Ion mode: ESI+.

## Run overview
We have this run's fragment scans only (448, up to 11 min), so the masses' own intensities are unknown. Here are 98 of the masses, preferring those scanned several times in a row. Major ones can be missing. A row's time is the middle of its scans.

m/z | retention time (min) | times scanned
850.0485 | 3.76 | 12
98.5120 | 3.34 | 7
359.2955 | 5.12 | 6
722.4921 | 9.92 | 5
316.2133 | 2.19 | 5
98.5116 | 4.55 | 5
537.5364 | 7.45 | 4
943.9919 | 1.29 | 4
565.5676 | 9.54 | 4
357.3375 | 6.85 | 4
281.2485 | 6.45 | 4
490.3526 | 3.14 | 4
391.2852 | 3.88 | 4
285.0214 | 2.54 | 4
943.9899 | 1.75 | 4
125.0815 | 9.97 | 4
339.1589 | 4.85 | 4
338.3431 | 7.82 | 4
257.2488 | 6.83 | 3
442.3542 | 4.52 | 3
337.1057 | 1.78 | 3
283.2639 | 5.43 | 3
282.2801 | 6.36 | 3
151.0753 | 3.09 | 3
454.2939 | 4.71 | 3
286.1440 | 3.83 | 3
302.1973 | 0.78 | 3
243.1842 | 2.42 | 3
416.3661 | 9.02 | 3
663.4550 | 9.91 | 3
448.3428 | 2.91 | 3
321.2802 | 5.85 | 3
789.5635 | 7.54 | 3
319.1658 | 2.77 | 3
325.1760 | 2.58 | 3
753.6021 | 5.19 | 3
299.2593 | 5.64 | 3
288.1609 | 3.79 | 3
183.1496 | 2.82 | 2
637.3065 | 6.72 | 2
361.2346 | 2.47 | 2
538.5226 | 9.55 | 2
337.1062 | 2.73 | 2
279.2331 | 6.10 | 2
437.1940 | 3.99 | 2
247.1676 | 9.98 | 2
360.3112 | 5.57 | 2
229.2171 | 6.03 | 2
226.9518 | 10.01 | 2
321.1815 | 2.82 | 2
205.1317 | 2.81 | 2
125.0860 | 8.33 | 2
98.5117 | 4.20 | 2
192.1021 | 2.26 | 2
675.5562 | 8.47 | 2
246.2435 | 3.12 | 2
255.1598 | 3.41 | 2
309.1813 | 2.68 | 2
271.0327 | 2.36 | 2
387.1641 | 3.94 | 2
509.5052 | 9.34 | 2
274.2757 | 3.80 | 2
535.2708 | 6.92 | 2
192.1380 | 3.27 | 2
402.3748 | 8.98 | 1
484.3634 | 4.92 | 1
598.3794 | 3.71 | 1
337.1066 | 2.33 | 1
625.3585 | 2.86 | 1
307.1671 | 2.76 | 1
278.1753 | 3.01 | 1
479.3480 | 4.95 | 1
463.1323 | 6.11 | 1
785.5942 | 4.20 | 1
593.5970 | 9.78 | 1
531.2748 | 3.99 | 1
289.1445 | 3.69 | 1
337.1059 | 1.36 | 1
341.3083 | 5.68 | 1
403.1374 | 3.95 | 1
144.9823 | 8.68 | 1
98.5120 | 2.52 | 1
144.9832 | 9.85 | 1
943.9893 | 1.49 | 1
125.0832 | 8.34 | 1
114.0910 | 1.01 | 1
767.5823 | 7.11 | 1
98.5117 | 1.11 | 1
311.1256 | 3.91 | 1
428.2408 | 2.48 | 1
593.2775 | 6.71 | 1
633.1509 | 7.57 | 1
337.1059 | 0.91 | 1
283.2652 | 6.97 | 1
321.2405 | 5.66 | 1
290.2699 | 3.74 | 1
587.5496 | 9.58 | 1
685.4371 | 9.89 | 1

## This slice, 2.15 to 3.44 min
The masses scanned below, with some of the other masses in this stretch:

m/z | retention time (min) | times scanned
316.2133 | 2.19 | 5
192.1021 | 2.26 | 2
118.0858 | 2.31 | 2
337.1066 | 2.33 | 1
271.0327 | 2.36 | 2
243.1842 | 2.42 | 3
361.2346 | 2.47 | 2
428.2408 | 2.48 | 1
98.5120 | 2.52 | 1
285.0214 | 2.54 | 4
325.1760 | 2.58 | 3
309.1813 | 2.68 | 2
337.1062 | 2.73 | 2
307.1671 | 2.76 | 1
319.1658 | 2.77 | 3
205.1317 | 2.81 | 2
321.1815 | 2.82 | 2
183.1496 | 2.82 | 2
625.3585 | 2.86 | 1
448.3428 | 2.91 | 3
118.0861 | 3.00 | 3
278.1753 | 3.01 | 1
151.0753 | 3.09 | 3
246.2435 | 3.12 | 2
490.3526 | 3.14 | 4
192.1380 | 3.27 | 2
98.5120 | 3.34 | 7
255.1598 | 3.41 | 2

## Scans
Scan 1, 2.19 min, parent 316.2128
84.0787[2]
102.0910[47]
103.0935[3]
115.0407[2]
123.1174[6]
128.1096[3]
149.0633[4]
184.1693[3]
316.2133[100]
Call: Ion C16H30NO5+, likely [M+H]+ of C16H29NO5; structure open. This scan alone may not settle the call.
Peak assignments: 102.0910: C5H12NO+; 123.1174: C9H15+; 184.1693: C11H22NO+; 316.2133: C16H30NO5+ (precursor)
Candidates for C16H29NO5 [M+H]+, with the chance of each: COC(=O)CCC(=O)OCCN1C(C)(C)CC(O)CC1(C)C, p=0.17; COC(=O)CCC(=O)OC1CC(C)(C)N(CCO)C(C)(C)C1 (in silico), p=0.04; none of these, p=0.79

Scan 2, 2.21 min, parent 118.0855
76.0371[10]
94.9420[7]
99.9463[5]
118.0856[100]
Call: Ion formula probably C5H12NO2+. This scan alone may not settle the call.

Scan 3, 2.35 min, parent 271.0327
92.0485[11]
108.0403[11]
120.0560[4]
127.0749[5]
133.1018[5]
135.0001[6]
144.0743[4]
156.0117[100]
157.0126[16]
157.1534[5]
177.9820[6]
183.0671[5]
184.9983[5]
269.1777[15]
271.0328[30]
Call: sulfamethizole, Cc1nnc(NS(=O)(=O)c2ccc(N)cc2)s1; C9H10N4O2S2, [M+H]+. No standard was run. Likely class: Benzene and substituted derivatives. This scan alone may not settle the call.
Peak assignments: 92.0485: C6H6N+ from *c1ccc(N)cc1; 120.0560: C6H6N3+; 156.0117: C6H6NO2S+ from *S(=O)(=O)c1ccc(N)cc1; 271.0328: C9H11N4O2S2+ (precursor)
Candidates for C9H10N4O2S2 [M+H]+, with the chance of each: sulfamethizole, Cc1nnc(NS(=O)(=O)c2ccc(N)cc2)s1, p=0.93; none of these, p=0.07

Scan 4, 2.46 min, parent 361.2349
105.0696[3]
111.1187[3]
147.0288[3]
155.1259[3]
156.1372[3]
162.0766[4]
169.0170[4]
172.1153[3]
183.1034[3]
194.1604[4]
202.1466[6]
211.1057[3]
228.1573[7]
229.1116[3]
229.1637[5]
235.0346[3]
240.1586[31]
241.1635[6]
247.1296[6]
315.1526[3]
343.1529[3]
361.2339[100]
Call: By mass alone: 105.0696 C8H9+.

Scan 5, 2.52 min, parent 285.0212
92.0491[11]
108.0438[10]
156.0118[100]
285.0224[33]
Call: [M+H]+ of C10H9ClN4O2S, probably Sulfachloropyridazine, Nc1ccc(S(=O)(=O)Nc2ccc(Cl)nn2)cc1. Likely class: Benzene and substituted derivatives.
Peak assignments: 92.0491: C6H6N+ from *c1ccc(N)cc1; 108.0438: C6H6NO+; 156.0118: C6H6NO2S+ from *S(=O)(=O)c1ccc(N)cc1; 285.0224: C10H10ClN4O2S+ (precursor)
Candidates for C10H9ClN4O2S [M+H]+, with the chance of each: Sulfachloropyridazine, Nc1ccc(S(=O)(=O)Nc2ccc(Cl)nn2)cc1, p=0.87; Sulfaclozine, Nc1ccc(S(=O)(=O)Nc2cncc(Cl)n2)cc1, p=0.04; none of these, p=0.09

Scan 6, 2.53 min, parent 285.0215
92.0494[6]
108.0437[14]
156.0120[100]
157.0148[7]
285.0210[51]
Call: Sulfachloropyridazine, Nc1ccc(S(=O)(=O)Nc2ccc(Cl)nn2)cc1; C10H9ClN4O2S, [M+H]+. No standard was run.
Peak assignments: 92.0494: C6H6N+ from *c1ccc(N)cc1; 108.0437: C6H6NO+; 156.0120: C6H6NO2S+ from *S(=O)(=O)c1ccc(N)cc1; 285.0210: C10H10ClN4O2S+ (precursor)
Candidates for C10H9ClN4O2S [M+H]+, with the chance of each: Sulfachloropyridazine, Nc1ccc(S(=O)(=O)Nc2ccc(Cl)nn2)cc1, p=0.91; Sulfaclozine, Nc1ccc(S(=O)(=O)Nc2cncc(Cl)n2)cc1, p=0.04; none of these, p=0.05

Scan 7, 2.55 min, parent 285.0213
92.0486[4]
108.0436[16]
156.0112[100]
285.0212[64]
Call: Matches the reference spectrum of Sulfachloropyridazine. Formula C10H9ClN4O2S, ion [M+H]+, structure Nc1ccc(S(=O)(=O)Nc2ccc(Cl)nn2)cc1. Alternative with the same formula: Sulfaclozine (Nc1ccc(S(=O)(=O)Nc2cncc(Cl)n2)cc1). Belongs to Benzenoids / Benzene and substituted derivatives.
Peak assignments: 92.0486: C6H6N+; 108.0436: C6H6NO+; 156.0112: C6H6NO2S+; 285.0212: C10H10ClN4O2S+ (precursor)

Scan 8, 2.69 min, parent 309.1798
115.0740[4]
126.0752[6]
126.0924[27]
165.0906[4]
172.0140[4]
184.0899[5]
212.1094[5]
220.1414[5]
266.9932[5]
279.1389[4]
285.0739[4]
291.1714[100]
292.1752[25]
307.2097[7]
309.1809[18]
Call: Ion C16H25N2O4+, likely [M+H]+ of C16H24N2O4; structure open. This scan alone may not settle the call.
Peak assignments: 165.0906: C10H13O2+; 291.1714: C16H23N2O3+ (loss of H2O); 309.1809: C16H25N2O4+ (precursor)

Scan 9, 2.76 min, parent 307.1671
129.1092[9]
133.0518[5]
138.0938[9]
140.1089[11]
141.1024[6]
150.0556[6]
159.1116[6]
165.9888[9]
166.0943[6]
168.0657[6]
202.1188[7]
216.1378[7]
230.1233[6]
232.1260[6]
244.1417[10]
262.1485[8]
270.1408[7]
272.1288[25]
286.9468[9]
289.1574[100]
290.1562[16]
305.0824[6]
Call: Ion formula probably C16H23N2O4+. This scan alone may not settle the call.

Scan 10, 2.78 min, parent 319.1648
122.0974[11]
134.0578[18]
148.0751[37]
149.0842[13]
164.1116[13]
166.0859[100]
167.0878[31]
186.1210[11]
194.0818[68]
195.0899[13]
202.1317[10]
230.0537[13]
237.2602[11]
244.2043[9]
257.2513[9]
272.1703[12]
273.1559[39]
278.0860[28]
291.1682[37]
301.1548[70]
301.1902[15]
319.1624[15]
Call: Ion C17H23N2O4+, likely [M+H]+ of C17H22N2O4; structure open.
Peak assignments: 148.0751: C9H10NO+; 149.0842: C9H11NO+•; 166.0859: C9H12NO2+; 194.0818: C10H12NO3+; 195.0899: C10H13NO3+•; 291.1682: C16H23N2O3+ (loss of CO); 301.1548: C17H21N2O3+ (loss of H2O); 319.1624: C17H23N2O4+ (precursor)
Candidates for C17H22N2O4 [M+H]+, with the chance of each: CCc1c(Cc2[nH]c(C(=O)O)c(C)c2CC)[nH]c(C(=O)O)c1C, p=0.34; none of these, p=0.66

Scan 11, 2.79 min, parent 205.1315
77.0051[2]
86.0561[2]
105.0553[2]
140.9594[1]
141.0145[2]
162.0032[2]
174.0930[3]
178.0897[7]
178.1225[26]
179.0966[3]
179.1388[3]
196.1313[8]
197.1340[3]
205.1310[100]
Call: The ion is C10H18N2NaO+. This scan alone may not settle the call.

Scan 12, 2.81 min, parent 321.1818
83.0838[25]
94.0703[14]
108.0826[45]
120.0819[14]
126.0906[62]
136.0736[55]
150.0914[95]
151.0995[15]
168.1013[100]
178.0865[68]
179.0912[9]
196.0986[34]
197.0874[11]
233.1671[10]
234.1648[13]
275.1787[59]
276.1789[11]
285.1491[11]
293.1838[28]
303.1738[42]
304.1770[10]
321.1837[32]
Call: Ion C17H25N2O4+, likely [M+H]+ of C17H24N2O4; structure open. This scan alone may not settle the call.
Peak assignments: 126.0906: C7H12NO+; 150.0914: C9H12NO+; 151.0995: C9H13NO+•; 168.1013: C9H14NO2+; 178.0865: C10H12NO2+; 293.1838: C16H25N2O3+ (loss of CO); 321.1837: C17H25N2O4+ (precursor)

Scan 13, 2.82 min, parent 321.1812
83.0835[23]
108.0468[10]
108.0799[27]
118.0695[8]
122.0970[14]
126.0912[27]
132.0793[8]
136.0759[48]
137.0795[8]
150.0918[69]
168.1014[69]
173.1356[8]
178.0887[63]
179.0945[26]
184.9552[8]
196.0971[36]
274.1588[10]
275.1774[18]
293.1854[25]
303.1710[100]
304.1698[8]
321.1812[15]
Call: Ion C17H25N2O4+, likely [M+H]+ of C17H24N2O4; structure open.
Peak assignments: 108.0799: C7H10N+; 122.0970: C8H12N+; 126.0912: C7H12NO+; 136.0759: C8H10NO+; 150.0918: C9H12NO+; 168.1014: C9H14NO2+; 196.0971: C10H14NO3+; 293.1854: C16H25N2O3+ (loss of CO); 303.1710: C17H23N2O3+ (loss of H2O); 321.1812: C17H25N2O4+ (precursor)

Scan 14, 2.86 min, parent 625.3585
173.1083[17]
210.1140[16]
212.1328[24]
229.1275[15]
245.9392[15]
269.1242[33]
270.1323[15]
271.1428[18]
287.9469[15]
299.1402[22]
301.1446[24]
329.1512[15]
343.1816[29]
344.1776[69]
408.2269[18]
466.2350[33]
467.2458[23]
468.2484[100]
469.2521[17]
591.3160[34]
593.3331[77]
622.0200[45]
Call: Ion C34H49N4O7+, likely [M+H]+ of C34H48N4O7; structure open. This scan alone may not settle the call.
Peak assignments: 173.1083: C11H13N2+; 210.1140: C14H14N2+•; 269.1242: C11H17N4O4+; 270.1323: C13H20NO5+; 271.1428: C16H19N2O2+; 299.1402: C17H19N2O3+; 343.1816: C23H23N2O+; 408.2269: C24H30N3O3+; 467.2458: C31H33NO3+•; 468.2484: C26H34N3O5+; 591.3160: C33H43N4O6+; 593.3331: C33H45N4O6+ (loss of CH4O)

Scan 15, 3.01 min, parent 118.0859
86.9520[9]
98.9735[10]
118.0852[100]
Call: Ion formula probably C5H12NO2+. This scan alone may not settle the call.

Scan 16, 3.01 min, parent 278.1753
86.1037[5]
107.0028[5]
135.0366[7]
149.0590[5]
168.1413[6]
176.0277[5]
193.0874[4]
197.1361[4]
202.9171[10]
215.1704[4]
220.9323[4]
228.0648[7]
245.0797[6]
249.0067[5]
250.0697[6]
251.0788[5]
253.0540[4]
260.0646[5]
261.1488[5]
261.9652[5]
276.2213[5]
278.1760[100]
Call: Ion formula probably C16H24NO3+.

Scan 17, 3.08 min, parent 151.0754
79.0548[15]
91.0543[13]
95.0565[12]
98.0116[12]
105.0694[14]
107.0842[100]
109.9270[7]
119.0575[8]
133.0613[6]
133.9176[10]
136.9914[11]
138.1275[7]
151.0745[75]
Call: The ion is C9H11O2+. This scan alone may not settle the call.

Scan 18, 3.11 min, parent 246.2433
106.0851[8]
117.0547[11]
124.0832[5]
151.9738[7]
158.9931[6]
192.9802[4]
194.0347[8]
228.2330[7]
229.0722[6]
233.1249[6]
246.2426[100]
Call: The ion is C14H32NO2+.

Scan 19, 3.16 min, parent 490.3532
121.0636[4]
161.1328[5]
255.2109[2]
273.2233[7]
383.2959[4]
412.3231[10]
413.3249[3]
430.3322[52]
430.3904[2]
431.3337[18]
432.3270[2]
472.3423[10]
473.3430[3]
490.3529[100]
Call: Ion C29H48NO5+, likely [M+H]+ of C29H47NO5; structure open. Likely class: Steroids and steroid derivatives.
Peak assignments: 121.0636: C8H9O+; 161.1328: C12H17+; 255.2109: C19H27+; 383.2959: C26H39O2+; 412.3231: C27H42NO2+ (loss of C2H6O3); 430.3322: C27H44NO3+ (loss of C2H4O2); 472.3423: C29H46NO4+ (loss of H2O); 490.3529: C29H48NO5+ (precursor)
Candidates for C29H47NO5 [M+H]+, with the chance of each: CC(=O)OC1CC(CO)CNC12OC1CC3C4CCC5CC(O)CCC5(C)C4CCC3(C)C1C2C (in silico), p=0.15; CC(=O)OC1CCC2(C)C(CCC3C2CCC2(C)C3CC3OC4(NCC(CO)CC4O)C(C)C32)C1 (in silico), p=0.03; none of these, p=0.82

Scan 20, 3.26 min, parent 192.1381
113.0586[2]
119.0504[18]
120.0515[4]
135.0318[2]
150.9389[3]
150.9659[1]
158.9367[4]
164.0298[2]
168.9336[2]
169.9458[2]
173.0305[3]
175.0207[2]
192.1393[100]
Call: The ion is C12H18NO+.

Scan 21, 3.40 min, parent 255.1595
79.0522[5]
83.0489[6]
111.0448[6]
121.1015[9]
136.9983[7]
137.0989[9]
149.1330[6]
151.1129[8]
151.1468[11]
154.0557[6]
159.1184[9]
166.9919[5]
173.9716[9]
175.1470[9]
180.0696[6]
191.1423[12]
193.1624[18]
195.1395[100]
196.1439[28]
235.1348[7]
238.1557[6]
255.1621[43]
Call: The ion is C14H23O4+. This scan alone may not settle the call.

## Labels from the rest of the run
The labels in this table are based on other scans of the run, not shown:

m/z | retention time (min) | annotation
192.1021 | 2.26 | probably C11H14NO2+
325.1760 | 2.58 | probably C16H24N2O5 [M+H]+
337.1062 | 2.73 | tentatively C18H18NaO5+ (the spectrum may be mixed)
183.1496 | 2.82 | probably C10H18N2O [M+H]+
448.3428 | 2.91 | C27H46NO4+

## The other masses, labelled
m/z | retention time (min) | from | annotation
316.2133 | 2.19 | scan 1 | probably C16H29NO5 [M+H]+
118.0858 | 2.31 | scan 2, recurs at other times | tentatively C5H12NO2+ (perhaps background, or a peak's tail)
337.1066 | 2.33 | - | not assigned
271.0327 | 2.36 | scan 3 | likely sulfamethizole, C9H10N4O2S2 [M+H]+, often an added standard
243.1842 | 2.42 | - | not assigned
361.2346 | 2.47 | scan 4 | not assigned
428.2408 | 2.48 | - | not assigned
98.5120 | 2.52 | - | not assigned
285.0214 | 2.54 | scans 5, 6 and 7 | likely Sulfachloropyridazine, C10H9ClN4O2S [M+H]+, often an added standard
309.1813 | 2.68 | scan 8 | probably C16H24N2O4 [M+H]+
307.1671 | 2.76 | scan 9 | tentatively C16H23N2O4+
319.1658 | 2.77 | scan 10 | probably C17H22N2O4 [M+H]+
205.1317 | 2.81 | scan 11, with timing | probably [M+Na]+ of the molecule that gives 183.1496 (C10H18N2O)
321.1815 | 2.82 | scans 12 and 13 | probably C17H24N2O4 [M+H]+
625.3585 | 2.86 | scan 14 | probably C34H48N4O7 [M+H]+
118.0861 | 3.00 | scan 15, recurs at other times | tentatively C5H12NO2+ (perhaps background, or a peak's tail)
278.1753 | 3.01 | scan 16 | tentatively C16H24NO3+
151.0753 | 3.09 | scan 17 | probably C9H11O2+
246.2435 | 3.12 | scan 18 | probably C14H32NO2+
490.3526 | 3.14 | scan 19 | probably C29H47NO5 [M+H]+
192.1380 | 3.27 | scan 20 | probably C12H18NO+
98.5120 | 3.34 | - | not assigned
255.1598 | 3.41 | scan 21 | probably C14H23O4+

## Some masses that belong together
- At 2.82 min, 2 masses probably come from one molecule, C10H18N2O: 183.1496 [M+H]+ and 205.1317 [M+Na]+.